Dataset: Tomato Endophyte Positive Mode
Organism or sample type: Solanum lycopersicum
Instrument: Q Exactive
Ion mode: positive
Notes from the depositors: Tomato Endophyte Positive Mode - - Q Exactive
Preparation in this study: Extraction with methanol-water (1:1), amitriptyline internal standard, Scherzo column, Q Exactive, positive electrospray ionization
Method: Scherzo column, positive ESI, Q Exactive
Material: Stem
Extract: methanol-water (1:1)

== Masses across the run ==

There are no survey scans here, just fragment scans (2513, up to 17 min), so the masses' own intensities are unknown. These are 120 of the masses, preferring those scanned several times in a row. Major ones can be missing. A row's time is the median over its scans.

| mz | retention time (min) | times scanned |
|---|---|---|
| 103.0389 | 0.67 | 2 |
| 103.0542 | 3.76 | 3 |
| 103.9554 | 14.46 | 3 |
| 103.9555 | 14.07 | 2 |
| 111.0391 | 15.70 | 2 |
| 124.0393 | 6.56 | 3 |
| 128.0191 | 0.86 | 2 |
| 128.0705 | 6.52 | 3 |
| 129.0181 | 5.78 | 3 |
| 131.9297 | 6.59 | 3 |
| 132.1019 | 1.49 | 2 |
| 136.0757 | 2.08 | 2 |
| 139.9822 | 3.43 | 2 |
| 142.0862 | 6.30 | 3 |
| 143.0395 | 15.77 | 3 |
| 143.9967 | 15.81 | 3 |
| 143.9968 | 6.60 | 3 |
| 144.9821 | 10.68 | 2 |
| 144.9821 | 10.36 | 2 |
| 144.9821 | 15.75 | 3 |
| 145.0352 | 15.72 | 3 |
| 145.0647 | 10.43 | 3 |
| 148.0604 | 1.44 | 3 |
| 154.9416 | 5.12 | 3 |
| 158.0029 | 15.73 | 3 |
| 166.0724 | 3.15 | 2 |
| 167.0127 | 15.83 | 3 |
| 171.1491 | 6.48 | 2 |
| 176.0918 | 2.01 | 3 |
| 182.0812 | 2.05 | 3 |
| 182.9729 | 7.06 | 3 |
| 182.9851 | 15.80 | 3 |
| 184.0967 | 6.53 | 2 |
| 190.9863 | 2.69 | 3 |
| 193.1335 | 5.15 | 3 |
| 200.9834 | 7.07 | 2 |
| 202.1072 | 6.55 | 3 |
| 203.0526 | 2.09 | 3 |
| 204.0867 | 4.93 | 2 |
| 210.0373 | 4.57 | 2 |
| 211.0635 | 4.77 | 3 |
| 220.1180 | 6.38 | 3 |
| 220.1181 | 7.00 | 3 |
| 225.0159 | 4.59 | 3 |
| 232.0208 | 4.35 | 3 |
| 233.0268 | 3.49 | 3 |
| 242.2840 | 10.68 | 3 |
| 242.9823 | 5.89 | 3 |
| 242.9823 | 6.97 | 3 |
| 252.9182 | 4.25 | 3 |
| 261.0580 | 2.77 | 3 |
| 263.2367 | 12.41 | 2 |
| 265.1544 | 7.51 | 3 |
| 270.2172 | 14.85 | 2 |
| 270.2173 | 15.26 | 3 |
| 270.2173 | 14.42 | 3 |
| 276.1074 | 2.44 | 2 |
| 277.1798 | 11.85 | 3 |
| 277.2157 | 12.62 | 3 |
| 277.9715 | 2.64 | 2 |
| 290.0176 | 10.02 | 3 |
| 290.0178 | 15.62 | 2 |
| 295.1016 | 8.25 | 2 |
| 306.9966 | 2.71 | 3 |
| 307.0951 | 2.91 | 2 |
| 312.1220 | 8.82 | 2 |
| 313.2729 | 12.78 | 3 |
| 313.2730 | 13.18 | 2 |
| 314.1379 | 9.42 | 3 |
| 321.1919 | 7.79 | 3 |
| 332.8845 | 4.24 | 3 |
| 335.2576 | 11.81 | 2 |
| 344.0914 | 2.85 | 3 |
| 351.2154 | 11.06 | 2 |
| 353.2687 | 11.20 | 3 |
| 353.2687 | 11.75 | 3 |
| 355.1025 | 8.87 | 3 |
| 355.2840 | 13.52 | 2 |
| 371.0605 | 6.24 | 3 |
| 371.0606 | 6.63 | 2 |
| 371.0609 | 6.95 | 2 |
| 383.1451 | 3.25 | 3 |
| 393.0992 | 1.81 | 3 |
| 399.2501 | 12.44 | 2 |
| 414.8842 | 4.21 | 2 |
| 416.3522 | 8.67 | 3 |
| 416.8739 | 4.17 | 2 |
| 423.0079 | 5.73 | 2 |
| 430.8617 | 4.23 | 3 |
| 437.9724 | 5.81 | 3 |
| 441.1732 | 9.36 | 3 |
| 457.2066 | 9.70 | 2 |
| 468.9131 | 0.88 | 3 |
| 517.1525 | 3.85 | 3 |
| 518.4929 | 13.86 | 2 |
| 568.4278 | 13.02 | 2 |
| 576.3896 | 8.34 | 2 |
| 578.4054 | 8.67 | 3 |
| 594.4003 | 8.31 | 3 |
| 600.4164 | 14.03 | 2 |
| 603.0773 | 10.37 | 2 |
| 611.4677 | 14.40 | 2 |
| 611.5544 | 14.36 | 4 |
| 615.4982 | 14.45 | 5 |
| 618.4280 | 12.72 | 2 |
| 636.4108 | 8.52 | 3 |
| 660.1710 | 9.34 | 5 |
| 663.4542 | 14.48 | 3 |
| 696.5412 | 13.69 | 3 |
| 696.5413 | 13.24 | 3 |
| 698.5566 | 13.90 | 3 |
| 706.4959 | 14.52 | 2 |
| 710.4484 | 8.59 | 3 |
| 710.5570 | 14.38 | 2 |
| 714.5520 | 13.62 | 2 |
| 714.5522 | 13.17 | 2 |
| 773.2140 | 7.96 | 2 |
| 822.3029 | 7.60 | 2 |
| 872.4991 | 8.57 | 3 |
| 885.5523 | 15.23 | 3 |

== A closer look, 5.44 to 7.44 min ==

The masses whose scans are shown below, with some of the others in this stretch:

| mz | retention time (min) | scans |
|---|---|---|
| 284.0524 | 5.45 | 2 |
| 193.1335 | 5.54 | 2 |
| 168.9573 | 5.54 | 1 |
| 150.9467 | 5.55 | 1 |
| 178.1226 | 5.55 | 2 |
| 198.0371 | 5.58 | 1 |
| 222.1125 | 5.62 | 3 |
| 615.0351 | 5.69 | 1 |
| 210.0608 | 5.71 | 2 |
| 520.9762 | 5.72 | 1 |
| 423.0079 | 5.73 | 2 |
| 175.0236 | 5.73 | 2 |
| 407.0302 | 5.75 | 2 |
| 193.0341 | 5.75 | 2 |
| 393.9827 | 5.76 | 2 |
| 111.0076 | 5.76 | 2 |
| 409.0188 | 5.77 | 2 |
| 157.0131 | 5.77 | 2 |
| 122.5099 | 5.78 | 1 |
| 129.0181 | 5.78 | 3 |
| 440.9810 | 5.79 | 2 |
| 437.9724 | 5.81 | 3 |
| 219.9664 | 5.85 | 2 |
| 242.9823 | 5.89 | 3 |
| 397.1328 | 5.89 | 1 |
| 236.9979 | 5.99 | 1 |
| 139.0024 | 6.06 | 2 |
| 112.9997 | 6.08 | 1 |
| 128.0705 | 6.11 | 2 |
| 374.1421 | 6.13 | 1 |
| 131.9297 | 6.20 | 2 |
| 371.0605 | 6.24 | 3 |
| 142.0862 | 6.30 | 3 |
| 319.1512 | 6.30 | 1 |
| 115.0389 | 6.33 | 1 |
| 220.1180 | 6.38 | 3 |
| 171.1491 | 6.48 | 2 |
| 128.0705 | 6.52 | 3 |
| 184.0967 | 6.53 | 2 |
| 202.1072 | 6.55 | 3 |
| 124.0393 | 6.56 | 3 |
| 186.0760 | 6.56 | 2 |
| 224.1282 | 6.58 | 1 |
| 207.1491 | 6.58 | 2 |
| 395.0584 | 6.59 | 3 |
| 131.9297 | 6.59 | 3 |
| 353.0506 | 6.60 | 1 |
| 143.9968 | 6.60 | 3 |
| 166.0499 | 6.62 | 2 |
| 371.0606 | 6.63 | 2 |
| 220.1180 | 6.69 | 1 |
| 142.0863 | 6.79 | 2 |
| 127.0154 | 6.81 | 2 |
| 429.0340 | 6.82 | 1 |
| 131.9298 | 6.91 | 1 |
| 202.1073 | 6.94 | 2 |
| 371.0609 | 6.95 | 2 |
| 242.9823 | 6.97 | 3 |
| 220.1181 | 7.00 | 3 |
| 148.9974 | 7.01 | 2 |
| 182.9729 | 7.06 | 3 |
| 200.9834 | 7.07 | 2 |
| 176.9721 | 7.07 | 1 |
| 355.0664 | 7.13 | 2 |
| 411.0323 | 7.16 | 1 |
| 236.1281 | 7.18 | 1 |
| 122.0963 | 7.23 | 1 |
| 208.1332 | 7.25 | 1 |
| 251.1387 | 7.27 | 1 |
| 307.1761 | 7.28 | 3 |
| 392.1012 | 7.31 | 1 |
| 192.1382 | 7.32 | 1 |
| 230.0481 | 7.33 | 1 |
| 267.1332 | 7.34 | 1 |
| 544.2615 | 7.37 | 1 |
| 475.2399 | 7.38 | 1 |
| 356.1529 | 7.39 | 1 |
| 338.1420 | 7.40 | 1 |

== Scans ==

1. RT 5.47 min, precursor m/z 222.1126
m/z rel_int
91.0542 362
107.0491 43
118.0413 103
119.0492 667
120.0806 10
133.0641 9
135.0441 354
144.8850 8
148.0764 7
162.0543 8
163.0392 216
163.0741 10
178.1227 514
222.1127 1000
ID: Composition C12H16NO3+; not identified further.
Assigned peaks: m/z 91.0542 C7H7+; m/z 107.0491 C7H7O+; m/z 118.0413 C8H6O+•; m/z 119.0492 C8H7O+; m/z 135.0441 C8H7O2+; m/z 163.0392 C9H7O3+; m/z 178.1227 C11H16NO+; m/z 222.1127 precursor

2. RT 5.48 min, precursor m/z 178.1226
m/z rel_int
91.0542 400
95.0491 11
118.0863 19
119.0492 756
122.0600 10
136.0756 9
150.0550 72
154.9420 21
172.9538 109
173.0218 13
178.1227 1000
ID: Composition C11H16NO+; not identified further.
Assigned peaks: m/z 91.0542 C7H7+; m/z 119.0492 C8H7O+; m/z 178.1227 precursor
Possible structures for C11H16NO [M]+ (probability): [(E)-2-(4-hydroxyphenyl)ethenyl]-trimethylazanium, C[N+](C)(C)C=Cc1ccc(O)cc1 0.12; trimethyl(phenacyl)azanium, C[N+](C)(C)CC(=O)c1ccccc1 0.10; trimethyl-(4-methylbenzoyl)azanium, Cc1ccc(C(=O)[N+](C)(C)C)cc1 0.06; (2-formylphenyl)methyl-trimethylazanium, C[N+](C)(C)Cc1ccccc1C=O 0.05; none of these 0.67

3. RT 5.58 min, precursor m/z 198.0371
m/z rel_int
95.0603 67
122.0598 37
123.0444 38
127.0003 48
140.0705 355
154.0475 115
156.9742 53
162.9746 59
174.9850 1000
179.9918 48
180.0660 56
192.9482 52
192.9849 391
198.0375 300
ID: Composition C6H9NNaO5+; not identified further. This ion alone may not settle the call. Some main peaks are unassigned, so the spectrum may be mixed.

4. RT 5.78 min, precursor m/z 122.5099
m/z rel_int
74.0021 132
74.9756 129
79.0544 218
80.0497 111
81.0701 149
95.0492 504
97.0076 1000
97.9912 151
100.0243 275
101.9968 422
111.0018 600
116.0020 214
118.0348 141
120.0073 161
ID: Formula: undetermined. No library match.

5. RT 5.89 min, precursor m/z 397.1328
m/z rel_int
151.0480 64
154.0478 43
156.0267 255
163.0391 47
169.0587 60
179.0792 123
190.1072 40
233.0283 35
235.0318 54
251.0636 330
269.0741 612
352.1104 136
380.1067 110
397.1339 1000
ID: Neutral losses: NH3 to 380.1067, CH3NO to 352.1104. Candidate ion formulas, none certain: C14H22N4NaO8+ 0.15. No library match.

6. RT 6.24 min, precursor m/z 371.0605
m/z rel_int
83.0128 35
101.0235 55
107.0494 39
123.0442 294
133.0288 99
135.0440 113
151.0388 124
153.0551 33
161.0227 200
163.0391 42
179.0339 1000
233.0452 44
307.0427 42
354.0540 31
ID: Composition C15H15O11+; not identified further.
Assigned peaks: m/z 101.0235 C4H5O3+; m/z 123.0442 C7H7O2+; m/z 133.0288 C8H5O2+; m/z 135.0440 C8H7O2+; m/z 151.0388 C8H7O3+; m/z 161.0227 C9H5O3+; m/z 163.0391 C9H7O3+; m/z 179.0339 C9H7O4+; m/z 233.0452 C12H9O5+

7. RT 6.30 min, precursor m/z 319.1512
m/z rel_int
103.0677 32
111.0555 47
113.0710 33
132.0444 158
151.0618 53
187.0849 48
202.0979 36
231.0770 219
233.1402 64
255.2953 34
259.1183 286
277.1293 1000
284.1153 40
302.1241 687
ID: Neutral losses: NH3 to 302.1241. Candidate ion formulas, none certain: C13H23N2O7+ 0.27. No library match.

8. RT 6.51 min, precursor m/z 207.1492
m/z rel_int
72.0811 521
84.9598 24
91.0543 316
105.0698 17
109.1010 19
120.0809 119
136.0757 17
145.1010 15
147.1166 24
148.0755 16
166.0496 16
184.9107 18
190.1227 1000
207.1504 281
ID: C12H19N2O+; most likely C12H18N2O as [M+H]+. No structure assigned. Class: Benzene and substituted derivatives.
Assigned peaks: m/z 72.0811 C4H10N+; m/z 91.0543 C7H7+; m/z 120.0809 C8H10N+; m/z 190.1227 C12H16NO+; m/z 207.1504 precursor
Possible structures for C12H18N2O [M+H]+ (probability): N-(4-aminobutyl)-2-phenylacetamide, NCCCCNC(=O)Cc1ccccc1 (in silico) 0.22; none of these 0.78

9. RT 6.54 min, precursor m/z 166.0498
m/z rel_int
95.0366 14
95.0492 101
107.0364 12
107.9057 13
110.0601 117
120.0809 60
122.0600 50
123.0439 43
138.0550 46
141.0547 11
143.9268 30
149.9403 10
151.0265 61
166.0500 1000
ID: C8H8NO3+; most likely C8H7NO3 as [M+H]+. No structure assigned.
Assigned peaks: m/z 95.0366 C5H5NO+•; m/z 95.0492 C6H7O+; m/z 107.0364 C6H5NO+•; m/z 110.0601 C6H8NO+; m/z 122.0600 C7H8NO+; m/z 123.0439 C7H7O2+; m/z 138.0550 C7H8NO2+; m/z 151.0265 C7H5NO3+•; m/z 166.0500 precursor
Possible structures for C8H7NO3 [M+H]+ (probability): Coixol, COc1ccc2nc(O)oc2c1 0.45; 5-methoxy-3H-1,3-benzoxazol-2-one, COc1ccc2oc(=O)[nH]c2c1 0.11; none of these 0.44

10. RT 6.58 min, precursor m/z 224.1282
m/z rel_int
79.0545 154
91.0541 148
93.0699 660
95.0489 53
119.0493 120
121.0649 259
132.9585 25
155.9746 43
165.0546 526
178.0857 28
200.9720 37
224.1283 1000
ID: Composition C12H18NO3+; not identified further.
Assigned peaks: m/z 79.0545 C6H7+; m/z 91.0541 C7H7+; m/z 93.0699 C7H9+; m/z 95.0489 C6H7O+; m/z 119.0493 C8H7O+; m/z 121.0649 C8H9O+; m/z 165.0546 C9H9O3+; m/z 178.0857 C10H12NO2+; m/z 224.1283 precursor
Possible structures for C12H18NO3 [M]+ (probability): tyrosine betaine, C[N+](C)(C)C(Cc1ccc(O)cc1)C(=O)O 0.10; C[N+](C)(C)CC(OC(=O)O)c1ccccc1 (in silico) 0.05; none of these 0.85

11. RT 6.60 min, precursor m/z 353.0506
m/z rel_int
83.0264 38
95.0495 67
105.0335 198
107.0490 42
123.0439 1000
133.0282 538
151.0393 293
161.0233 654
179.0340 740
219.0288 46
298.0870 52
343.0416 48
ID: C15H13O10+; most likely C15H12O10 as [M+H]+. No structure assigned. Class: Coumarins and derivatives.
Assigned peaks: m/z 95.0495 C6H7O+; m/z 105.0335 C7H5O+; m/z 107.0490 C7H7O+; m/z 123.0439 C7H7O2+; m/z 133.0282 C8H5O2+; m/z 151.0393 C8H7O3+; m/z 161.0233 C9H5O3+; m/z 179.0340 C9H7O4+; m/z 219.0288 C11H7O5+

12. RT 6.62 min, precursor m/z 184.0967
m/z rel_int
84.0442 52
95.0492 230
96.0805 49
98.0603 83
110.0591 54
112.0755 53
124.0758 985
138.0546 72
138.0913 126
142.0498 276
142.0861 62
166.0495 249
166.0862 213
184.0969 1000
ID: Composition C9H14NO3+; not identified further.
Assigned peaks: m/z 84.0442 C4H6NO+; m/z 95.0492 C6H7O+; m/z 96.0805 C6H10N+; m/z 98.0603 C5H8NO+; m/z 110.0591 C6H8NO+; m/z 112.0755 C6H10NO+; m/z 124.0758 C7H10NO+; m/z 138.0546 C7H8NO2+; m/z 138.0913 C8H12NO+; m/z 142.0498 C6H8NO3+; m/z 142.0861 C7H12NO2+; m/z 166.0862 C9H12NO2+; m/z 184.0969 precursor

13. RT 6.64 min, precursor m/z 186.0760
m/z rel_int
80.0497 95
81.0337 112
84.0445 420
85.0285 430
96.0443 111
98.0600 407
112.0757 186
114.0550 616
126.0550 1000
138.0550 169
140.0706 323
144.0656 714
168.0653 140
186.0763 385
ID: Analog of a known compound (CC(=O)OCC(NC(C)C(=O)O)C(=O)O); mass difference -34.0055, -H2O2. Formula C8H11NO4, [M+H]+. The formula is firmer than the structure.
Assigned peaks: m/z 80.0497 C5H6N+; m/z 84.0445 C4H6NO+; m/z 98.0600 C5H8NO+; m/z 114.0550 C5H8NO2+; m/z 126.0550 C6H8NO2+; m/z 140.0706 C7H10NO2+; m/z 144.0656 C6H10NO3+; m/z 168.0653 C8H10NO3+; m/z 186.0763 precursor

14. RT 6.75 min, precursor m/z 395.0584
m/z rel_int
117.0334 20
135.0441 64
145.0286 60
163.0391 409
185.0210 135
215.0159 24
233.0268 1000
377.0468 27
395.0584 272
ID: Tentatively 2-O-caffeoylglucaric acid, O=C(C=Cc1ccc(O)c(O)c1)OC(C(=O)O)C(O)C(O)C(O)C(=O)O (C15H16O11, [M+Na]+). Class: Organooxygen compounds.
Assigned peaks: m/z 135.0441 C8H7O2+; m/z 145.0286 C9H5O2+; m/z 163.0391 C9H7O3+; m/z 185.0210 C9H6NaO3+; m/z 233.0268 C6H10NaO8+; m/z 395.0584 precursor
Possible structures for C15H16O11 [M+Na]+ (probability): 2-O-caffeoylglucaric acid, O=C(C=Cc1ccc(O)c(O)c1)OC(C(=O)O)C(O)C(O)C(O)C(=O)O 0.60; O=C(C=Cc1ccc(O)c(O)c1)OC(=O)C(O)C(O)C(O)C(O)C(=O)O 0.04; none of these 0.36

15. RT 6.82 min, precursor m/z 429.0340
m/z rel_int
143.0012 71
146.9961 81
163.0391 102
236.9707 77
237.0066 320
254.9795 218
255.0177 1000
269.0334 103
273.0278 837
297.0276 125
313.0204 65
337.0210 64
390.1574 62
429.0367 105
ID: Reads as metal adduct ion.

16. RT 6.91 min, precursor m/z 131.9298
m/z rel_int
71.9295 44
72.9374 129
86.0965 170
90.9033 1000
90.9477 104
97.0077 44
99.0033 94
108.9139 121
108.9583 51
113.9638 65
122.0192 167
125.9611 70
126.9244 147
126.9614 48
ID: Reads as inorganic or metal-containing ion.

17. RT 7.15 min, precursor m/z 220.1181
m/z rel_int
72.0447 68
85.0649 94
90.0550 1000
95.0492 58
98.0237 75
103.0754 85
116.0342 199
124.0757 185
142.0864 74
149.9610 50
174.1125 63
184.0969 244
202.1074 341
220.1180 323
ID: C9H17NO5, seen as [M+H]+. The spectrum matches pantothenic acid, CC(C)(CO)C(O)C(=O)NCCC(=O)O (MSI level 2). Compound class: Organooxygen compounds.
Assigned peaks: m/z 72.0447 C3H6NO+; m/z 85.0649 C5H9O+; m/z 90.0550 C3H8NO2+; m/z 95.0492 C6H7O+; m/z 98.0237 C4H4NO2+; m/z 103.0754 C5H11O2+ from *C(O)C(C)(C)CO; m/z 116.0342 C4H6NO3+ from *C(=O)NCCC(=O)O; m/z 124.0757 C7H10NO+; m/z 142.0864 C7H12NO2+; m/z 174.1125 C8H16NO3+; m/z 184.0969 C9H14NO3+; m/z 202.1074 C9H16NO4+; m/z 220.1180 precursor

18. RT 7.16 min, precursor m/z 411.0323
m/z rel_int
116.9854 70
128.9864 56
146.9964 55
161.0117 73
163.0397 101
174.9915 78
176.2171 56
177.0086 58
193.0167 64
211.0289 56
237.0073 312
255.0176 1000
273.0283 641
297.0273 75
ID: Reads as metal adduct ion.

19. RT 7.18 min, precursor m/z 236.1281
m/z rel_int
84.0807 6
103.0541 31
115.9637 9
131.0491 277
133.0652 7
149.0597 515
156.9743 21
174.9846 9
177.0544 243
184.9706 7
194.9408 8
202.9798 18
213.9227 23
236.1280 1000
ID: Composition C13H18NO3+; not identified further.
Assigned peaks: m/z 103.0541 C8H7+; m/z 131.0491 C9H7O+; m/z 149.0597 C9H9O2+; m/z 177.0544 C10H9O3+; m/z 236.1280 precursor

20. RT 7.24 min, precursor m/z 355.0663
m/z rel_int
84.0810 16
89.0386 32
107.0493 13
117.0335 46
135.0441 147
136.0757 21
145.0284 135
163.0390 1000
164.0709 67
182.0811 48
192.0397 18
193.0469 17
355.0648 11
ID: C15H15O10+; most likely C15H14O10 as [M+H]+. No structure assigned.
Assigned peaks: m/z 117.0335 C8H5O+; m/z 135.0441 C8H7O2+; m/z 145.0284 C9H5O2+; m/z 163.0390 C9H7O3+; m/z 355.0648 precursor
Possible structures (probability): O=C(C=Cc1ccc(O)c(O)c1)OC1C(O)C(=O)OC1C(O)C(=O)O as [M+H]+ 0.08; 2-O-caffeoylglucaric acid, O=C(C=Cc1ccc(O)c(O)c1)OC(C(=O)O)C(O)C(O)C(O)C(=O)O as [M+H-H2O]+ 0.06; 2-caffeoylisocitric acid, O=C(O)CC(C(=O)O)C(OC(=O)C=Cc1ccc(O)c(O)c1)C(=O)O as [M+H]+ 0.05; O=C(O)CC(CC(=O)O)(OC(=O)C=Cc1ccc(O)c(O)c1)C(=O)O as [M+H]+ 0.04; none of these 0.77

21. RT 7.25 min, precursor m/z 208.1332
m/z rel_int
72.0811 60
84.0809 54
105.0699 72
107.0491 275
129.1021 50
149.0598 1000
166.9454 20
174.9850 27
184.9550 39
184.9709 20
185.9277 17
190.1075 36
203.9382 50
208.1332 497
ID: Composition C12H18NO2+; not identified further.
Assigned peaks: m/z 72.0811 C4H10N+; m/z 84.0809 C5H10N+; m/z 105.0699 C8H9+; m/z 107.0491 C7H7O+; m/z 149.0598 C9H9O2+; m/z 208.1332 precursor
Possible structures (probability): C[N+](C)(C)Cc1ccc(CC(=O)O)cc1 as [M]+ (in silico) 0.10; Phenylalanine betaine, C[N+](C)(C)C(Cc1ccccc1)C(=O)[O-] as [M]+ 0.05; none of these 0.85

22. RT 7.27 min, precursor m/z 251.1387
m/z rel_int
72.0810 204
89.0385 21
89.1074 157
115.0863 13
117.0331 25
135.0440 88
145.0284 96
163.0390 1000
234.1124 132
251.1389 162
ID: [M+H]+, C13H18N2O3, NCCCCNC(=O)C=Cc1ccc(O)c(O)c1, Caffeoyl putrescin [level 2]. Belongs to Phenylpropanoids and polyketides > Cinnamic acids and derivatives.
Assigned peaks: m/z 72.0810 C4H10N+ from *CCCCN; m/z 89.0385 C7H5+; m/z 89.1074 C4H13N2+ from *NCCCCN; m/z 115.0863 C5H11N2O+ from *C(=O)NCCCCN; m/z 117.0331 C8H5O+; m/z 135.0440 C8H7O2+ from *C=Cc1ccc(O)c(O)c1; m/z 163.0390 C9H7O3+ caffeoyl acylium; m/z 234.1124 C13H16NO3+; m/z 251.1389 precursor

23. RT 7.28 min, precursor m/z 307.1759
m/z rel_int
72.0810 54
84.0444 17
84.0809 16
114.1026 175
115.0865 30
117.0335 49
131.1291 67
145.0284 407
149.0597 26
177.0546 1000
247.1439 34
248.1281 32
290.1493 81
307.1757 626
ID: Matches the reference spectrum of Feruloyl agmatine. Formula C15H22N4O3, ion [M+H]+, structure C(CCNC(=O)C=Cc1ccc(O)c(OC)c1)CN=C(N)N. Compound class: Phenylpropanoids and polyketides / Cinnamic acids and derivatives.
Assigned peaks: m/z 72.0810 C4H10N+; m/z 114.1026 C5H12N3+ from *CCCCN=C(N)N; m/z 131.1291 C5H15N4+ from *NCCCCN=C(N)N; m/z 145.0284 C9H5O2+; m/z 177.0546 C10H9O3+ feruloyl acylium; m/z 307.1757 precursor

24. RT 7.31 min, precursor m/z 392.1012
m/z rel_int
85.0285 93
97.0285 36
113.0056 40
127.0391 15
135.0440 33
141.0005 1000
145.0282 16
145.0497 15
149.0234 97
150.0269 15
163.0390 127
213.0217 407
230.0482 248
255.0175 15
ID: Formula only (level 4): ion C15H22NO9S+; adduct uncertain.
Assigned peaks: m/z 85.0285 C4H5O2+; m/z 113.0056 C5H5OS+; m/z 141.0005 C6H5O2S+; m/z 149.0234 C8H5O3+; m/z 163.0390 C9H7O3+; m/z 213.0217 C9H9O4S+; m/z 230.0482 C9H12NO4S+

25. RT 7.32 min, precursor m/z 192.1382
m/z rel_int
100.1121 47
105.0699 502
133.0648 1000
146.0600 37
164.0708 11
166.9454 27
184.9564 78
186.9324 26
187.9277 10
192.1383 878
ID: Composition C12H18NO+; not identified further.
Assigned peaks: m/z 100.1121 C6H14N+; m/z 105.0699 C8H9+; m/z 133.0648 C9H9O+; m/z 192.1383 precursor
Possible structures for C12H18NO [M]+ (probability): (4-acetylphenyl)methyl-trimethylazanium, CC(=O)c1ccc(C[N+](C)(C)C)cc1 0.45; none of these 0.55

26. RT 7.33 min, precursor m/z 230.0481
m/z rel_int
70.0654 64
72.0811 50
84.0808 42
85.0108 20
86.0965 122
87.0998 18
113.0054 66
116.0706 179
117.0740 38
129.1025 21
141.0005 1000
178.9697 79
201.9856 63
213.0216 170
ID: Best ion formula, uncertain: C9H12NO4S+.
Assigned peaks: m/z 70.0654 C4H8N+; m/z 84.0808 C5H10N+; m/z 113.0054 C5H5OS+; m/z 116.0706 C5H10NO2+; m/z 141.0005 C6H5O2S+; m/z 213.0216 C9H9O4S+

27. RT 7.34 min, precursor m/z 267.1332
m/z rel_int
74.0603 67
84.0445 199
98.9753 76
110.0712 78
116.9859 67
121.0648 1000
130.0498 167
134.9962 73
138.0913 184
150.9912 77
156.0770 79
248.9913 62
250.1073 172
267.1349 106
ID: Tentatively gamma-glutamyltyramine, NC(CCC(=O)NCCc1ccc(O)cc1)C(=O)O (C13H18N2O4, [M+H]+). Class: Carboxylic acids and derivatives.
Assigned peaks: m/z 74.0603 C3H8NO+; m/z 84.0445 C4H6NO+; m/z 121.0648 C8H9O+; m/z 130.0498 C5H8NO3+; m/z 138.0913 C8H12NO+; m/z 250.1073 C13H16NO4+; m/z 267.1349 precursor
Possible structures for C13H18N2O4 [M+H]+ (probability): gamma-glutamyltyramine, NC(CCC(=O)NCCc1ccc(O)cc1)C(=O)O 0.67; NC(=O)CCC(NCCc1ccc(O)cc1)C(=O)O 0.03; none of these 0.30

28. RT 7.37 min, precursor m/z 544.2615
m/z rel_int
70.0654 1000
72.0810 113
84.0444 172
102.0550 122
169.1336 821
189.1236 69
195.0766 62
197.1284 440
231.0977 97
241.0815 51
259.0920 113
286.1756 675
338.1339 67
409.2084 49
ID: C23H38N5O10+; most likely C23H37N5O10 as [M+H]+. No structure assigned. Class: Polypeptides.
Assigned peaks: m/z 70.0654 C4H8N+; m/z 72.0810 C4H10N+; m/z 84.0444 C4H6NO+; m/z 102.0550 C4H8NO2+; m/z 169.1336 C9H17N2O+; m/z 189.1236 C8H17N2O3+; m/z 195.0766 C9H11N2O3+; m/z 197.1284 C10H17N2O2+; m/z 231.0977 C9H15N2O5+; m/z 241.0815 C10H13N2O5+; m/z 259.0920 C10H15N2O6+; m/z 286.1756 C13H24N3O4+; m/z 338.1339 C15H20N3O6+
Possible structures for C23H37N5O10 [M+H]+ (probability): CC(NC(=O)C(NC(=O)C1CCCN1C(=O)C(CCC(=O)O)NC(=O)C(N)CCC(=O)O)C(C)C)C(=O)O (in silico) 0.12; none of these 0.88

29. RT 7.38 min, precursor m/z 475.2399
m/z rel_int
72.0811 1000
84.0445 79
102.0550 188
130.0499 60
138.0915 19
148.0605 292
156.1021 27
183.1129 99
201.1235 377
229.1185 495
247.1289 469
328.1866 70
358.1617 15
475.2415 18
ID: C20H35N4O9+; most likely C20H34N4O9 as [M+H]+. No structure assigned. Class: Polypeptides.
Assigned peaks: m/z 72.0811 C4H10N+; m/z 84.0445 C4H6NO+; m/z 102.0550 C4H8NO2+; m/z 130.0499 C5H8NO3+; m/z 148.0605 C5H10NO4+; m/z 183.1129 C9H15N2O2+; m/z 201.1235 C9H17N2O3+; m/z 229.1185 C10H17N2O4+; m/z 247.1289 C10H19N2O5+; m/z 328.1866 C15H26N3O5+; m/z 475.2415 precursor
Possible structures for C20H34N4O9 [M+H]+ (probability): CC(C)C(NC(=O)C(N)CCC(=O)O)C(=O)NC(C(=O)NC(CCC(=O)O)C(=O)O)C(C)C (in silico) 0.20; none of these 0.80

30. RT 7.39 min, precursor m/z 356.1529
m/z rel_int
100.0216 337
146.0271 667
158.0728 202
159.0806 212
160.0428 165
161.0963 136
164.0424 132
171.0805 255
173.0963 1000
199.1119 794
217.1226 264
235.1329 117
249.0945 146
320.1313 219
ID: C17H26NO5S+; most likely C17H25NO5S as [M+H]+. No structure assigned.
Assigned peaks: m/z 100.0216 C4H6NS+; m/z 146.0271 C5H8NO2S+; m/z 158.0728 C11H10O+•; m/z 159.0806 C11H11O+; m/z 160.0428 C6H10NO2S+; m/z 161.0963 C11H13O+; m/z 171.0805 C12H11O+; m/z 173.0963 C12H13O+; m/z 199.1119 C14H15O+; m/z 217.1226 C14H17O2+; m/z 235.1329 C14H19O3+; m/z 249.0945 C14H17O2S+; m/z 320.1313 C17H22NO3S+

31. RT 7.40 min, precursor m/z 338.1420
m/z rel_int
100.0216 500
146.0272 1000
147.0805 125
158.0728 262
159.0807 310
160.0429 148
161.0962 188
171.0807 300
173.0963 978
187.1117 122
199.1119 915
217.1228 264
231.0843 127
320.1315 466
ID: Elutes with scan 30, and together they fit one molecule, C17H25NO5S, as [M+H]+ there and [M+H-H2O]+ here. So this ion is probably C17H24NO4S+.
Assigned peaks: m/z 100.0216 C4H6NS+; m/z 146.0272 C5H8NO2S+; m/z 147.0805 C10H11O+; m/z 158.0728 C11H10O+•; m/z 159.0807 C11H11O+; m/z 160.0429 C6H10NO2S+; m/z 161.0962 C11H13O+; m/z 171.0807 C12H11O+; m/z 173.0963 C12H13O+; m/z 187.1117 C13H15O+; m/z 199.1119 C14H15O+; m/z 217.1228 C14H17O2+; m/z 231.0843 C14H15OS+; m/z 320.1315 C17H22NO3S+

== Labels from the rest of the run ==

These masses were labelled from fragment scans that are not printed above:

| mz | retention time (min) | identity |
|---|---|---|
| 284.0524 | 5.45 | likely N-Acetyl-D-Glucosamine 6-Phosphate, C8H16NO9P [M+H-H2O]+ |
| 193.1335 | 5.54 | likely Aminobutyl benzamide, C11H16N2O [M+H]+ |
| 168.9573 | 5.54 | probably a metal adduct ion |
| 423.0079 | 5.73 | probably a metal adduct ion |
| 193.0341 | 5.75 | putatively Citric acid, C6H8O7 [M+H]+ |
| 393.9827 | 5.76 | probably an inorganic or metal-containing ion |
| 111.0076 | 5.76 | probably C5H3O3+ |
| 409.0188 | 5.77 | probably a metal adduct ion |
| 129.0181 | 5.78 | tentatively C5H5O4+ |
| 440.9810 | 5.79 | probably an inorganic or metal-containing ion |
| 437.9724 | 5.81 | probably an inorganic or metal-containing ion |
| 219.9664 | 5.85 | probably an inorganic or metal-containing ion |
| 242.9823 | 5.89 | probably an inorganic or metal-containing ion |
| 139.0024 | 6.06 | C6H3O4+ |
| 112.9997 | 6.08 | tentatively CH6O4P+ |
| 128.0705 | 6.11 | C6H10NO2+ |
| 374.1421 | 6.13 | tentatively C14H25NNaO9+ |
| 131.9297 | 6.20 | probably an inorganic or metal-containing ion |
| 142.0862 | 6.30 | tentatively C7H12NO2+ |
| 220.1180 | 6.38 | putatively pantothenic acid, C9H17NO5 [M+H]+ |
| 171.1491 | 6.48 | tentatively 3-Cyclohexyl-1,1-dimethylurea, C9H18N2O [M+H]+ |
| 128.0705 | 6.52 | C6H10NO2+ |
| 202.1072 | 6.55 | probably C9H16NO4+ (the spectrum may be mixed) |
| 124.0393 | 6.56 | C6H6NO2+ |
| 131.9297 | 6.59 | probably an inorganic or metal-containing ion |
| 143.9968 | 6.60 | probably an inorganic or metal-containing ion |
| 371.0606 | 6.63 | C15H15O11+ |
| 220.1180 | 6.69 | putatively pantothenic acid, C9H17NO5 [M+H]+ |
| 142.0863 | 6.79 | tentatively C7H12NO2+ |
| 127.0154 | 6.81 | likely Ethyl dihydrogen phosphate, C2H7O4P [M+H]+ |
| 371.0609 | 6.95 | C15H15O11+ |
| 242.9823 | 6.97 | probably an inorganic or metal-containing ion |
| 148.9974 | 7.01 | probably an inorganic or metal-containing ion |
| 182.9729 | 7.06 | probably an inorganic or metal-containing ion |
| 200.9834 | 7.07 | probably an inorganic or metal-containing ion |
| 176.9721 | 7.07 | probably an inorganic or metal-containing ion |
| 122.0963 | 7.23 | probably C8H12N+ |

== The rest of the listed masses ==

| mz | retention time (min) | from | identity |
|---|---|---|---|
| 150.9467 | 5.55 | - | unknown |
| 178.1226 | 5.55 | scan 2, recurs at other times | C11H16NO+ (perhaps background, or a peak's tail) |
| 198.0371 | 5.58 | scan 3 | probably C6H9NNaO5+ (the spectrum may be mixed) |
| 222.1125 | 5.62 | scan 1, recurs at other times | C12H16NO3+ (perhaps background, or a peak's tail) |
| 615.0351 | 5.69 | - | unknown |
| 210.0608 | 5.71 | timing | probably [M+NH4]+ of the molecule that gives 193.0341 (putatively Citric acid) |
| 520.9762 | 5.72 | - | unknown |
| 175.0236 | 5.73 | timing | probably [M+H-H2O]+ of the molecule that gives 193.0341 (putatively Citric acid) |
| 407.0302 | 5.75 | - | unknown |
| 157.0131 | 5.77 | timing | probably [M+H-2H2O]+ of the molecule that gives 193.0341 (putatively Citric acid) |
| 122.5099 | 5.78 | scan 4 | unknown |
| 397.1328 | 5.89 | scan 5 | unknown |
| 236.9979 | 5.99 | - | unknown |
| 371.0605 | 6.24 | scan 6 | C15H15O11+ |
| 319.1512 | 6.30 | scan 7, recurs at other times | unknown (perhaps background, or a peak's tail) |
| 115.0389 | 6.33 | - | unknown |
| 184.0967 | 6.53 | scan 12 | C9H14NO3+ |
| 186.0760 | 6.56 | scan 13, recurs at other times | probably C8H11NO4 [M+H]+ (perhaps background, or a peak's tail) |
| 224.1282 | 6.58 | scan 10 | C12H18NO3+ |
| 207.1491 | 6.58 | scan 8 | probably C12H18N2O [M+H]+ |
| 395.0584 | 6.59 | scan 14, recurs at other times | tentatively 2-O-caffeoylglucaric acid, C15H16O11 [M+Na]+ (perhaps background, or a peak's tail) |
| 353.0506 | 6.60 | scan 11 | probably C15H12O10 [M+H]+ |
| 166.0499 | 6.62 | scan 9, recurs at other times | probably C8H7NO3 [M+H]+ (perhaps background, or a peak's tail) |
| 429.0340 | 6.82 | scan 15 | probably a metal adduct ion |
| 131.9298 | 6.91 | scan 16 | probably an inorganic or metal-containing ion |
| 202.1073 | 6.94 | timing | probably [M+H-H2O]+ of the molecule that gives 220.1181 (putatively pantothenic acid) |
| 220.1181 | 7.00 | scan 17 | putatively pantothenic acid, C9H17NO5 [M+H]+ |
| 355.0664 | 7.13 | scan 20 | probably C15H14O10 [M+H]+ |
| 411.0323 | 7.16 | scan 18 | probably a metal adduct ion |
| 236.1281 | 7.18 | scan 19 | C13H18NO3+ |
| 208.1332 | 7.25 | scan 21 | C12H18NO2+ |
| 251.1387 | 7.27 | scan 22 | putatively Caffeoyl putrescin, C13H18N2O3 [M+H]+ |
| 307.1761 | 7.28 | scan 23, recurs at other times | putatively Feruloyl agmatine, C15H22N4O3 [M+H]+ (perhaps background, or a peak's tail) |
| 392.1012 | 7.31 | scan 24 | C15H22NO9S+ |
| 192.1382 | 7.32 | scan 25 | C12H18NO+ |
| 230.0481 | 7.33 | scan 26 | tentatively C9H12NO4S+ |
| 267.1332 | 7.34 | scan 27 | tentatively gamma-glutamyltyramine, C13H18N2O4 [M+H]+ |
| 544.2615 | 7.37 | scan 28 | probably C23H37N5O10 [M+H]+ |
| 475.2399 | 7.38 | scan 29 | probably C20H34N4O9 [M+H]+ |
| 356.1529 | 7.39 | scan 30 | probably C17H25NO5S [M+H]+ |
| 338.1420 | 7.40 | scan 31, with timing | probably [M+H-H2O]+ of the molecule that gives 356.1529 (C17H25NO5S) |

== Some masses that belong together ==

- At 5.75 min, 4 masses probably come from one molecule, putatively Citric acid (C6H8O7): 193.0341 [M+H]+, 210.0608 [M+NH4]+, 175.0236 [M+H-H2O]+ and 157.0131 [M+H-2H2O]+.
- At 7.00 min, 2 masses probably come from one molecule, putatively pantothenic acid (C9H17NO5): 220.1181 [M+H]+ and 202.1073 [M+H-H2O]+.
- At 7.39 min, 2 masses probably come from one molecule, C17H25NO5S: 356.1529 [M+H]+ and 338.1420 [M+H-H2O]+.